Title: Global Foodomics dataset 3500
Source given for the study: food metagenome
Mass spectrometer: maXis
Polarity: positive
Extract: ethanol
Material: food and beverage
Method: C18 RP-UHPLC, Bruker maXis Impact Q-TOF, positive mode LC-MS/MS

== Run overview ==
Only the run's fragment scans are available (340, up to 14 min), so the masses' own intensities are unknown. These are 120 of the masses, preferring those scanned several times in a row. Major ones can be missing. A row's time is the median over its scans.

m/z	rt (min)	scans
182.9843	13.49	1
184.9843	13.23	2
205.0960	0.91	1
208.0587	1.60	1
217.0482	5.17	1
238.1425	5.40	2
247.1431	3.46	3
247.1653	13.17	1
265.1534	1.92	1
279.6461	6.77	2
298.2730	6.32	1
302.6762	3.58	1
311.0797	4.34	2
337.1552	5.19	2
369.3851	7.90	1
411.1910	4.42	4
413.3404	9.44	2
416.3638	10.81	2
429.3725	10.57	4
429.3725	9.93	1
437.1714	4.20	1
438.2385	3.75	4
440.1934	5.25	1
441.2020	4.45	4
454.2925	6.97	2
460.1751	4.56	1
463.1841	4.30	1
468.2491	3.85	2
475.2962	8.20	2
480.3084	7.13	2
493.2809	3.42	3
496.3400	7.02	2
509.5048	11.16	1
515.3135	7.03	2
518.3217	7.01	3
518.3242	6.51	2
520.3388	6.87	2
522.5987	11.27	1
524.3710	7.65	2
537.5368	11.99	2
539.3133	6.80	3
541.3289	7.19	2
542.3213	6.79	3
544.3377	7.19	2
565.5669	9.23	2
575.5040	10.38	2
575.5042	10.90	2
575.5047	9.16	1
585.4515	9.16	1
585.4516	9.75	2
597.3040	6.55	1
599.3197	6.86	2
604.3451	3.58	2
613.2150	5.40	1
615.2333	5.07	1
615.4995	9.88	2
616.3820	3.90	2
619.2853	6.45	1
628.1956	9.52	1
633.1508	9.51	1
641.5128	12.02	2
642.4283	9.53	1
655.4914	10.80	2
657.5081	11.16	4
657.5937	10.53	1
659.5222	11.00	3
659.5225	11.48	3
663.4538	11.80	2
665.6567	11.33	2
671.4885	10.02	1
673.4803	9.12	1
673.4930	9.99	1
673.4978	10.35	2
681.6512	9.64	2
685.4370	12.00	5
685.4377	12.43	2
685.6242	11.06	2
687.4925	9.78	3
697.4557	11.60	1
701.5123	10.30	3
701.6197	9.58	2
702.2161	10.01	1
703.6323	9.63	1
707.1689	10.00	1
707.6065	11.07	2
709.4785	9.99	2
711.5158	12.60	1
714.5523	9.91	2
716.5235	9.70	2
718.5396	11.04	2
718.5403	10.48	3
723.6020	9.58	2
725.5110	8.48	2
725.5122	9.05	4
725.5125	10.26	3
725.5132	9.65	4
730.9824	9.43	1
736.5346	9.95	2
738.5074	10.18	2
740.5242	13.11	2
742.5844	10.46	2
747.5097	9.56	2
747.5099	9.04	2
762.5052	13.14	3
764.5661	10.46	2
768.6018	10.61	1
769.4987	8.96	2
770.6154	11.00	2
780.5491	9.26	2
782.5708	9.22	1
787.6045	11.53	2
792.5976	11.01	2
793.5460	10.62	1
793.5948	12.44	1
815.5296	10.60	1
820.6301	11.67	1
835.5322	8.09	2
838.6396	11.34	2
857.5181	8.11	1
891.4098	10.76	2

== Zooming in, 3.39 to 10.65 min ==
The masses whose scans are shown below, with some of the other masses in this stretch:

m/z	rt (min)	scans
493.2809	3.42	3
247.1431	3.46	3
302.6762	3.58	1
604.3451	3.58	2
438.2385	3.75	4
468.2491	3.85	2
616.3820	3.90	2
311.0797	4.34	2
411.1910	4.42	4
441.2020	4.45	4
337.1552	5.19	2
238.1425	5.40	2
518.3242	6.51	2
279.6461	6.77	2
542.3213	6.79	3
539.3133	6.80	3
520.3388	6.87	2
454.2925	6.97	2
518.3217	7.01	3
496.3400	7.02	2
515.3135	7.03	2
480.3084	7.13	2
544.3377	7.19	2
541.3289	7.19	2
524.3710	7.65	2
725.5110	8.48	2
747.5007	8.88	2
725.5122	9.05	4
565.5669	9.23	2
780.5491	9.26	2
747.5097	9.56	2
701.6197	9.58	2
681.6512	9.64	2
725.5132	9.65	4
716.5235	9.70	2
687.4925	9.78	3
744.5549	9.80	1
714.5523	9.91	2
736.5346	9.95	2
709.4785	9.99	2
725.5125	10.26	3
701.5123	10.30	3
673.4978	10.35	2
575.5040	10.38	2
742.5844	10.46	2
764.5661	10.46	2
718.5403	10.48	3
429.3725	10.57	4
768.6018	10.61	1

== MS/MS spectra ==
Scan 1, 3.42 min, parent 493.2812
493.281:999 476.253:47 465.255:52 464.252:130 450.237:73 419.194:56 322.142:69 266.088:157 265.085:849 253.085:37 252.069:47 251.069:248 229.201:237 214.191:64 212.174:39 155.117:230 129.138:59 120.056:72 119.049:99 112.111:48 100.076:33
Tentatively O=C1C2c3cc(ccc3OC2c2ccc(O)cc2)C2CC(O)=NCCCN1CCCCNCCCN2 or a related isomer (C28H36N4O4, [M+H]+).
Fragment ions:
- 493.281: precursor
- 476.253: C28H34N3O4+ loss of NH3
- 464.252: C27H34N3O4+ loss of CH3N
- 450.237: C26H32N3O4+ loss of C2H5N
- 419.194: C25H27N2O4+ loss of C3H10N2
- 322.142: C20H20NO3+
- 265.085: C17H13O3+
- 253.085: C16H13O3+
- 251.069: C16H11O3+
- 229.201: C11H25N4O+
- 212.174: C11H22N3O+
- 155.117: C8H15N2O+
- 129.138: C7H17N2+
- 120.056: C6H6N3+
- 119.049: C8H7O+
- 112.111: C7H14N+
Structure candidates for C28H36N4O4 [M+H]+, most likely first:
- O=C1C2c3cc(ccc3OC2c2ccc(O)cc2)C2CC(O)=NCCCN1CCCCNCCCN2: 35%
- O=C1CC2NCCCNCCCCN(CCCN1)C(=O)C=Cc1ccc(O)c(c1)Oc1ccc2cc1: 12%
- O=C1CC2NCCCNCCCCN(CCCN1)C(=O)C1c3c(cccc32)OC1c1ccc(O)cc1: 11%
- O=C1CC2NCCCCNCCCN(CCCN1)C(=O)C1c3cc2ccc3OC1c1ccc(O)cc1: 6%
- not listed: 36%

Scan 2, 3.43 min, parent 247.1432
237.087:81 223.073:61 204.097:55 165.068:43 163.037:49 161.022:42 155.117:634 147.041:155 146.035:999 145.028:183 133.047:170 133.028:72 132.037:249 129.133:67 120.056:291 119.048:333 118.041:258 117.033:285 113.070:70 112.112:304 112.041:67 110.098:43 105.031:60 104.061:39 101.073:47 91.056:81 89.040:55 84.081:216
Small ions: 113.070 C5H9N2O+, 112.112 C7H14N+, 84.081 C5H10N+. Possible markers: 84.081 (lysine or pipecolate immonium). Formula candidates: C14H19N2O2+, score 0.28.

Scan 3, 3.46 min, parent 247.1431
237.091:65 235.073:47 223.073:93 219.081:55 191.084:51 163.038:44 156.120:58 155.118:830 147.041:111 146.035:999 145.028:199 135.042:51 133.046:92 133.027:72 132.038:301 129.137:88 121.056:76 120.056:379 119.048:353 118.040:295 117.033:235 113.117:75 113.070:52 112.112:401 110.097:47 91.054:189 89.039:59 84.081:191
Small ions: 155.118 C8H15N2O+, 113.070 C5H9N2O+, 112.112 C7H14N+, 91.054 C7H7+, 89.039 C7H5+, 84.081 C5H10N+. Possible markers: 91.054 (benzyl or tropylium), 84.081 (lysine or pipecolate immonium). Formula candidates: C14H19N2O2+, score 0.38.

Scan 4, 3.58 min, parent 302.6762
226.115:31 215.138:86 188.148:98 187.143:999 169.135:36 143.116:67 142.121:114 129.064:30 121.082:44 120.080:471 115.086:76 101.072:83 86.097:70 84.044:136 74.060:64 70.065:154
Small ions: 86.097 C5H12N+, 84.044 C4H6NO+, 74.060 C3H8NO+, 70.065 C4H8N+. Possible markers: 70.065 (proline immonium).

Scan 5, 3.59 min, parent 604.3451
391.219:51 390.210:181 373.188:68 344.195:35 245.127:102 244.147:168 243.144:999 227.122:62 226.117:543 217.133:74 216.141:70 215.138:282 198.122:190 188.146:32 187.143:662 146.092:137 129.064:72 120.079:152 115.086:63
Small ions: 129.064 C5H9N2O2+, 115.086 C5H11N2O+.

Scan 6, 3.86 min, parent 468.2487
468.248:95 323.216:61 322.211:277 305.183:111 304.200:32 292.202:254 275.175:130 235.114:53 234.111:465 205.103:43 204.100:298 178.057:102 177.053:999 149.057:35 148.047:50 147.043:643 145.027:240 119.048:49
Tentatively COc1cc(C=CC(=O)NCCCCN(CCCN)C(=O)C=Cc2ccc(O)cc2)ccc1O or a related isomer (C26H33N3O5, [M+H]+). Likely class: Cinnamic acids and derivatives.
Fragment ions:
- 468.248: precursor
- 322.211: C17H28N3O3+
- 305.183: C17H25N2O3+
- 275.175: C16H23N2O2+
- 234.111: C13H16NO3+
- 204.100: C12H14NO2+
- 177.053: C10H9O3+
- 147.043: C9H7O2+
- 145.027: C9H5O2+
- 119.048: C8H7O+
Structure candidates for C26H33N3O5 [M+H]+, most likely first:
- COc1cc(C=CC(=O)NCCCCN(CCCN)C(=O)C=Cc2ccc(O)cc2)ccc1O: 12%
- COc1cc(C=CC(=O)NCCCCNCCCNC(=O)C=Cc2ccc(O)cc2)ccc1O: 11%
- COc1cc(C=CC(=O)N(CCCCN)CCCNC(=O)C=Cc2ccc(O)cc2)ccc1O: 10%
- COc1cc(C=CC(=O)NCCCNCCCCNC(=O)C=Cc2ccc(O)cc2)ccc1O: 5%
- not listed: 62%

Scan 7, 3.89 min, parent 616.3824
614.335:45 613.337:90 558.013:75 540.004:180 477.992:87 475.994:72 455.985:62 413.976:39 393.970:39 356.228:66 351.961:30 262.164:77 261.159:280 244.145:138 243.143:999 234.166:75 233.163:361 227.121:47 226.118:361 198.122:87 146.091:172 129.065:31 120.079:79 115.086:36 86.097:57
Small ions: 120.079 C8H10N+, 86.097 C5H12N+.

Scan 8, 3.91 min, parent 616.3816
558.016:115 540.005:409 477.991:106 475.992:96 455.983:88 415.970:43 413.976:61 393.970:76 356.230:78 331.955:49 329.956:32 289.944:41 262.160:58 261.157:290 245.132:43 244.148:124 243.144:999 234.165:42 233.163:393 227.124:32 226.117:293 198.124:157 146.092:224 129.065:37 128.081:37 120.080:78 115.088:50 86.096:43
C33H55NNaO8+; most likely C33H55NO8 as [M+Na]+. No structure assigned. Likely class: Steroids and steroid derivatives. Another ion of the same compound would help confirm this.
Fragment ions:
- 245.132: C19H17+
- 198.124: C12H17NNa+
- 146.092: C8H13NNa+
- 120.080: C8H10N+
- 86.096: C5H12N+

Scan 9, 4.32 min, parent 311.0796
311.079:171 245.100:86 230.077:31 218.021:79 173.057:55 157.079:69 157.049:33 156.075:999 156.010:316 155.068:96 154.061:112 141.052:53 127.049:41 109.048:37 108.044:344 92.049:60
Likely Sulfadimethoxine, COc1cc(NS(=O)(=O)c2ccc(N)cc2)nc(OC)n1 (C12H14N4O4S, [M+H]+). Likely class: Benzene and substituted derivatives.
Fragment ions:
- 311.079: precursor
- 218.021: C6H8N3O4S+ (piece *S(=O)(=O)Nc1cc(OC)nc(OC)n1)
- 156.075: C6H10N3O2+ (piece *Nc1cc(OC)nc(OC)n1)
- 156.010: C6H6NO2S+ (piece *S(=O)(=O)c1ccc(N)cc1)
- 154.061: C6H8N3O2+ (piece *Nc1cc(OC)nc(OC)n1)
- 127.049: C5H7N2O2+
- 108.044: C6H6NO+
- 92.049: C6H6N+ (piece *c1ccc(N)cc1)
Structure candidates for C12H14N4O4S [M+H]+, most likely first:
- Sulfadimethoxine, COc1cc(NS(=O)(=O)c2ccc(N)cc2)nc(OC)n1: 79%
- sulphamoprine, COc1cc(OC)nc(NS(=O)(=O)c2ccc(N)cc2)n1: 9%
- Sulfadoxine, COc1ncnc(NS(=O)(=O)c2ccc(N)cc2)c1OC: 5%
- not listed: 7%

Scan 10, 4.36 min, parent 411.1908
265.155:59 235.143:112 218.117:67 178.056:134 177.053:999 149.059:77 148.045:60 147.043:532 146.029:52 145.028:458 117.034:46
Likely COc1cc(C=CC(=O)NCCCCNC(=O)C=Cc2ccc(O)cc2)ccc1O (C23H26N2O5, [M+H]+). Likely class: Cinnamic acids and derivatives.
Fragment ions:
- 265.155: C19H21O+
- 235.143: C13H19N2O2+ (piece *NCCCCNC(=O)C=Cc1ccc(O)cc1)
- 218.117: C13H16NO2+ (piece *CCCCNC(=O)C=Cc1ccc(O)cc1)
- 177.053: C10H9O3+ feruloyl acylium
- 149.059: C9H9O2+
- 147.043: C9H7O2+ coumaroyl acylium
- 145.028: C9H5O2+
Structure candidates for C23H26N2O5 [M+H]+, most likely first:
- COc1cc(C=CC(=O)NCCCCNC(=O)C=Cc2ccc(O)cc2)ccc1O: 72%
- Coumaroyl feruloylputrescine, COc1cc(C=CC(=O)N(CCCCN)C(=O)C=Cc2ccc(O)cc2)ccc1O: 4%
- not listed: 24%

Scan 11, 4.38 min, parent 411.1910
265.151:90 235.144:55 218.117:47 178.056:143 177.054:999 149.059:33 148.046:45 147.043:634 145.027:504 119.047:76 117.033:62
Likely COc1cc(C=CC(=O)NCCCCNC(=O)C=Cc2ccc(O)cc2)ccc1O (C23H26N2O5, [M+H]+). Likely class: Cinnamic acids and derivatives.
Fragment ions:
- 265.151: C14H21N2O3+
- 235.144: C13H19N2O2+ (piece *NCCCCNC(=O)C=Cc1ccc(O)cc1)
- 218.117: C13H16NO2+ (piece *CCCCNC(=O)C=Cc1ccc(O)cc1)
- 177.054: C10H9O3+ feruloyl acylium
- 147.043: C9H7O2+ coumaroyl acylium
- 145.027: C9H5O2+
- 117.033: C8H5O+
Structure candidates for C23H26N2O5 [M+H]+, most likely first:
- COc1cc(C=CC(=O)NCCCCNC(=O)C=Cc2ccc(O)cc2)ccc1O: 73%
- Coumaroyl feruloylputrescine, COc1cc(C=CC(=O)N(CCCCN)C(=O)C=Cc2ccc(O)cc2)ccc1O: 4%
- not listed: 23%

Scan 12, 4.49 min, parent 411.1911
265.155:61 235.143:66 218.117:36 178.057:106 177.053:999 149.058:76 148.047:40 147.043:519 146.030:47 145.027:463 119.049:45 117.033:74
Likely COc1cc(C=CC(=O)NCCCCNC(=O)C=Cc2ccc(O)cc2)ccc1O (C23H26N2O5, [M+H]+). Likely class: Cinnamic acids and derivatives.
Fragment ions:
- 265.155: C19H21O+
- 235.143: C13H19N2O2+ (piece *NCCCCNC(=O)C=Cc1ccc(O)cc1)
- 177.053: C10H9O3+ feruloyl acylium
- 149.058: C9H9O2+
- 147.043: C9H7O2+ coumaroyl acylium
- 145.027: C9H5O2+
- 119.049: C8H7O+ (piece *C=Cc1ccc(O)cc1)
- 117.033: C8H5O+
Structure candidates for C23H26N2O5 [M+H]+, most likely first:
- COc1cc(C=CC(=O)NCCCCNC(=O)C=Cc2ccc(O)cc2)ccc1O: 73%
- Coumaroyl feruloylputrescine, COc1cc(C=CC(=O)N(CCCCN)C(=O)C=Cc2ccc(O)cc2)ccc1O: 4%
- not listed: 23%

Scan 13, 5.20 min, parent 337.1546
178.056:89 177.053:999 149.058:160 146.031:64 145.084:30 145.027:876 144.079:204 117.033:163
Likely COc1cc(C=CC(=O)NCCc2c[nH]c3ccccc23)ccc1O (C20H20N2O3, [M+H]+).
Fragment ions:
- 177.053: C10H9O3+ feruloyl acylium
- 149.058: C9H9O2+ (piece *C=Cc1ccc(O)c(OC)c1)
- 145.027: C9H5O2+
- 117.033: C8H5O+
Structure candidates for C20H20N2O3 [M+H]+, most likely first:
- COc1cc(C=CC(=O)NCCc2c[nH]c3ccccc23)ccc1O: 74%
- not listed: 26%

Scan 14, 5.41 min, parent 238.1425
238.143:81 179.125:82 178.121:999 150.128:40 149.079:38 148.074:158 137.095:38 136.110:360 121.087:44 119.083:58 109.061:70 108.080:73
C13H20NO3+; most likely C13H19NO3 as [M+H]+. No structure assigned.
Fragment ions:
- 238.143: precursor
- 178.121: C11H16NO+ loss of C2H4O2
- 148.074: C9H10NO+ loss of C4H10O2
- 136.110: C9H14N+
- 108.080: C7H10N+

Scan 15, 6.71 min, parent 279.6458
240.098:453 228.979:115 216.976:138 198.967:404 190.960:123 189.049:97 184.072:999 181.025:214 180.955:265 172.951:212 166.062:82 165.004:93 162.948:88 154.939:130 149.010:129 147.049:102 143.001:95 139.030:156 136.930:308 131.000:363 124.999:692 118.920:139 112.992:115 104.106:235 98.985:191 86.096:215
Reads as inorganic or metal-containing ion. A better scan would help confirm this.

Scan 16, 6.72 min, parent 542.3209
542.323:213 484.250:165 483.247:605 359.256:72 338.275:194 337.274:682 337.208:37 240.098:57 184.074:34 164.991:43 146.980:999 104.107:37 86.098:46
C26H50NNaO7P+; most likely C26H50NO7P as [M+Na]+. No structure assigned. Likely class: Glycerophospholipids.
Fragment ions:
- 542.323: precursor
- 483.247: C23H41NaO7P+ loss of C3H9N
- 164.991: C2H7NaO5P+
- 146.980: C2H5NaO4P+

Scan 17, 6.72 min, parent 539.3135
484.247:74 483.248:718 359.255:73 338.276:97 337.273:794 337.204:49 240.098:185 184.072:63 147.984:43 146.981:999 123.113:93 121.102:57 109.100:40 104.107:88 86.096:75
Neutral losses: C4H8 to 483.248. Small ions: 104.107 C5H14NO+, 86.096 C5H12N+.

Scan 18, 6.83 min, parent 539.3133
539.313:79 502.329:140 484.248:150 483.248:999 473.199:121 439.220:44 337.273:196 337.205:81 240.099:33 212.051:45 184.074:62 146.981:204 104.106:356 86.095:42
Neutral losses: C4H8 to 483.248. Small ions: 104.106 C5H14NO+. Possible markers: 104.106 (choline).

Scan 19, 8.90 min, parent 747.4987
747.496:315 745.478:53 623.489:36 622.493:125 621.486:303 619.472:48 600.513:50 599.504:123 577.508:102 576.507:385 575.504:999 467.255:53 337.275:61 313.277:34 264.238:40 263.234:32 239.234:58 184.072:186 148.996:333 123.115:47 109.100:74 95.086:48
Tentatively CCCCCC=CCC=CCCCCCCCC(=O)OCC(COP(=O)(O)OCC)OC(=O)CCCCCCCC=CCC=CCCCCC or a related isomer (C41H73O8P, [M+Na]+).
Fragment ions:
- 747.496: precursor
- 575.504: C37H67O4+
- 467.255: C25H40O6P+
- 239.234: C16H31O+
- 148.996: C2H7NaO4P+
- 123.115: C9H15+
- 109.100: C8H13+
- 95.086: C7H11+
Structure candidates for C41H73O8P [M+Na]+, most likely first:
- CCCCCC=CCC=CCCCCCCCC(=O)OCC(COP(=O)(O)OCC)OC(=O)CCCCCCCC=CCC=CCCCCC: 26%
- not listed: 74%

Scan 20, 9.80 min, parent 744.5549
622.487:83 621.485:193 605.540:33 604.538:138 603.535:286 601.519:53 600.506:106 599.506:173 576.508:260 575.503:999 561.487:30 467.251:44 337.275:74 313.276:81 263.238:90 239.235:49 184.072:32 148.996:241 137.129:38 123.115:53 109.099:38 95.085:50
C41H79NO8P+; most likely C41H78NO8P as [M+H]+. No structure assigned. Likely class: Glycerophospholipids.
Fragment ions:
- 603.535: C39H71O4+
- 601.519: C39H69O4+
- 600.506: C35H71NO4P+
- 239.235: C16H31O+
- 123.115: C9H15+
- 95.085: C7H11+
Structure candidates for C41H78NO8P [M+H]+, most likely first:
- CCCCCC=CCC=CCCCCCCCC(=O)OCC(COP(=O)(O)OCCN(C)C)OC(=O)CCCCCCCCCCCCCCC: 26%
- CCCCCC=CCC=CCCCCCCCC(=O)OC(COC(=O)CCCCCCCCCCCCCCC)COP(=O)(O)OCCN(C)C: 20%
- CCCCC=CCCCCCCCC(=O)OCC(COP(=O)(O)OCCN(C)C)OC(=O)CCCCCCCCCC=CCCCCCCCC: 4%
- not listed: 50%

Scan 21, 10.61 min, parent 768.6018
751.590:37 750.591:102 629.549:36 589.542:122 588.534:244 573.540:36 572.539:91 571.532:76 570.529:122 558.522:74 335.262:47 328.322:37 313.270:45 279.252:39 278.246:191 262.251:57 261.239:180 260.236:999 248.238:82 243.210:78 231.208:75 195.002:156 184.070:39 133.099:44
Tentatively the lipid HexCer 38:3;O3 (C44H81NO9, [M+H]+).
Fragment ions:
- 589.542: C38H71NO3+•
- 588.534: C38H70NO3+
- 572.539: C38H70NO2+
- 570.529: C39H70O2+•
- 558.522: C37H68NO2+
- 313.270: C19H37O3+
- 278.246: C18H32NO+
- 262.251: C18H32N+
- 260.236: C18H30N+
- 243.210: C18H27+
- 231.208: C17H27+

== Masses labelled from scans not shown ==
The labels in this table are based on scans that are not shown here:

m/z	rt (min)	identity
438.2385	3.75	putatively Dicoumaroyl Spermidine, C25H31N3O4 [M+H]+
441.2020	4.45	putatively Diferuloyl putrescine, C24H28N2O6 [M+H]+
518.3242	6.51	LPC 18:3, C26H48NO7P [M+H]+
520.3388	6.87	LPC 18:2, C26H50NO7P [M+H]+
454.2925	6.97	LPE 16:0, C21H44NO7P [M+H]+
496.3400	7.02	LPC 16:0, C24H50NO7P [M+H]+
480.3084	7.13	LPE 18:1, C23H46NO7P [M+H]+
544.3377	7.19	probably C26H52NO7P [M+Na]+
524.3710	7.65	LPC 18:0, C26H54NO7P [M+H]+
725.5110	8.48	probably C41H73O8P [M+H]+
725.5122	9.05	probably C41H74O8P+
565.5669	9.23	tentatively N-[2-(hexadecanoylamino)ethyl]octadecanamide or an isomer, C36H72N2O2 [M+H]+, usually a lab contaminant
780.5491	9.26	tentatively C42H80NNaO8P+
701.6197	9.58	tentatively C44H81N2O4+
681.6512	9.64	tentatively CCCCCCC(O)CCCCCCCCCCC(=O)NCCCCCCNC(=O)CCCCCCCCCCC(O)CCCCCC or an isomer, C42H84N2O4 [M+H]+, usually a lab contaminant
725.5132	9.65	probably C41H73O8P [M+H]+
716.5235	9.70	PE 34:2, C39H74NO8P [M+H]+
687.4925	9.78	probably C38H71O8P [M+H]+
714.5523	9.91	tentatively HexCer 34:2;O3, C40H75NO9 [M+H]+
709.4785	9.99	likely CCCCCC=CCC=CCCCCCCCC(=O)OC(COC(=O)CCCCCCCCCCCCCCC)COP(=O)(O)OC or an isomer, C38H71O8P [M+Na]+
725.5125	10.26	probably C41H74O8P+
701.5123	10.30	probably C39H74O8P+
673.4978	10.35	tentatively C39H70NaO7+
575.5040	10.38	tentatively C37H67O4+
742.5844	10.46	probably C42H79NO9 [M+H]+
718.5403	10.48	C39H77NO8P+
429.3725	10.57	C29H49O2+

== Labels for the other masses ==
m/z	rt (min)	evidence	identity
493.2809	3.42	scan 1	tentatively O=C1C2c3cc(ccc3OC2c2ccc(O)cc2)C2CC(O)=NCCCN1CCCCNCCCN2 or an isomer, C28H36N4O4 [M+H]+
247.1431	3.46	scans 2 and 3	unassigned
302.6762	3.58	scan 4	unassigned
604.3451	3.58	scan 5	unassigned
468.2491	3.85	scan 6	tentatively COc1cc(C=CC(=O)NCCCCN(CCCN)C(=O)C=Cc2ccc(O)cc2)ccc1O or an isomer, C26H33N3O5 [M+H]+
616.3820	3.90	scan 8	probably C33H55NO8 [M+Na]+
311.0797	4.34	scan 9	likely Sulfadimethoxine, C12H14N4O4S [M+H]+, often an added standard
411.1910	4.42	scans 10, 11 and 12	likely COc1cc(C=CC(=O)NCCCCNC(=O)C=Cc2ccc(O)cc2)ccc1O, C23H26N2O5 [M+H]+
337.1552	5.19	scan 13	likely COc1cc(C=CC(=O)NCCc2c[nH]c3ccccc23)ccc1O, C20H20N2O3 [M+H]+
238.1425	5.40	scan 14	probably C13H19NO3 [M+H]+
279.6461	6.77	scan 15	probably an inorganic or metal-containing ion
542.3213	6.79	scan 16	probably C26H50NO7P [M+Na]+
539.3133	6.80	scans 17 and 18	unassigned
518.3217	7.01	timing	probably [M+Na]+ of the molecule that gives 496.3400 (LPC 16:0)
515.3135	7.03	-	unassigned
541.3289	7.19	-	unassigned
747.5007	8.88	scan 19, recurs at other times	tentatively CCCCCC=CCC=CCCCCCCCC(=O)OCC(COP(=O)(O)OCC)OC(=O)CCCCCCCC=CCC=CCCCCC or an isomer, C41H73O8P [M+Na]+ (perhaps background, or a peak's tail)
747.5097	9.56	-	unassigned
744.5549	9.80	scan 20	probably C41H78NO8P [M+H]+
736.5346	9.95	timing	probably [M+Na]+ of the molecule that gives 714.5523 (tentatively HexCer 34:2;O3)
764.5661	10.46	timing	probably [M+Na]+ of the molecule that gives 742.5844 (C42H79NO9)
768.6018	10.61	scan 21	tentatively HexCer 38:3;O3, C44H81NO9 [M+H]+

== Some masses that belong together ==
- At 7.02 min, 2 masses probably come from one molecule, LPC 16:0 (C24H50NO7P): 496.3400 [M+H]+ and 518.3217 [M+Na]+.
- At 9.91 min, 2 masses probably come from one molecule, tentatively HexCer 34:2;O3 (C40H75NO9): 714.5523 [M+H]+ and 736.5346 [M+Na]+.
- At 10.46 min, 2 masses probably come from one molecule, C42H79NO9: 742.5844 [M+H]+ and 764.5661 [M+Na]+.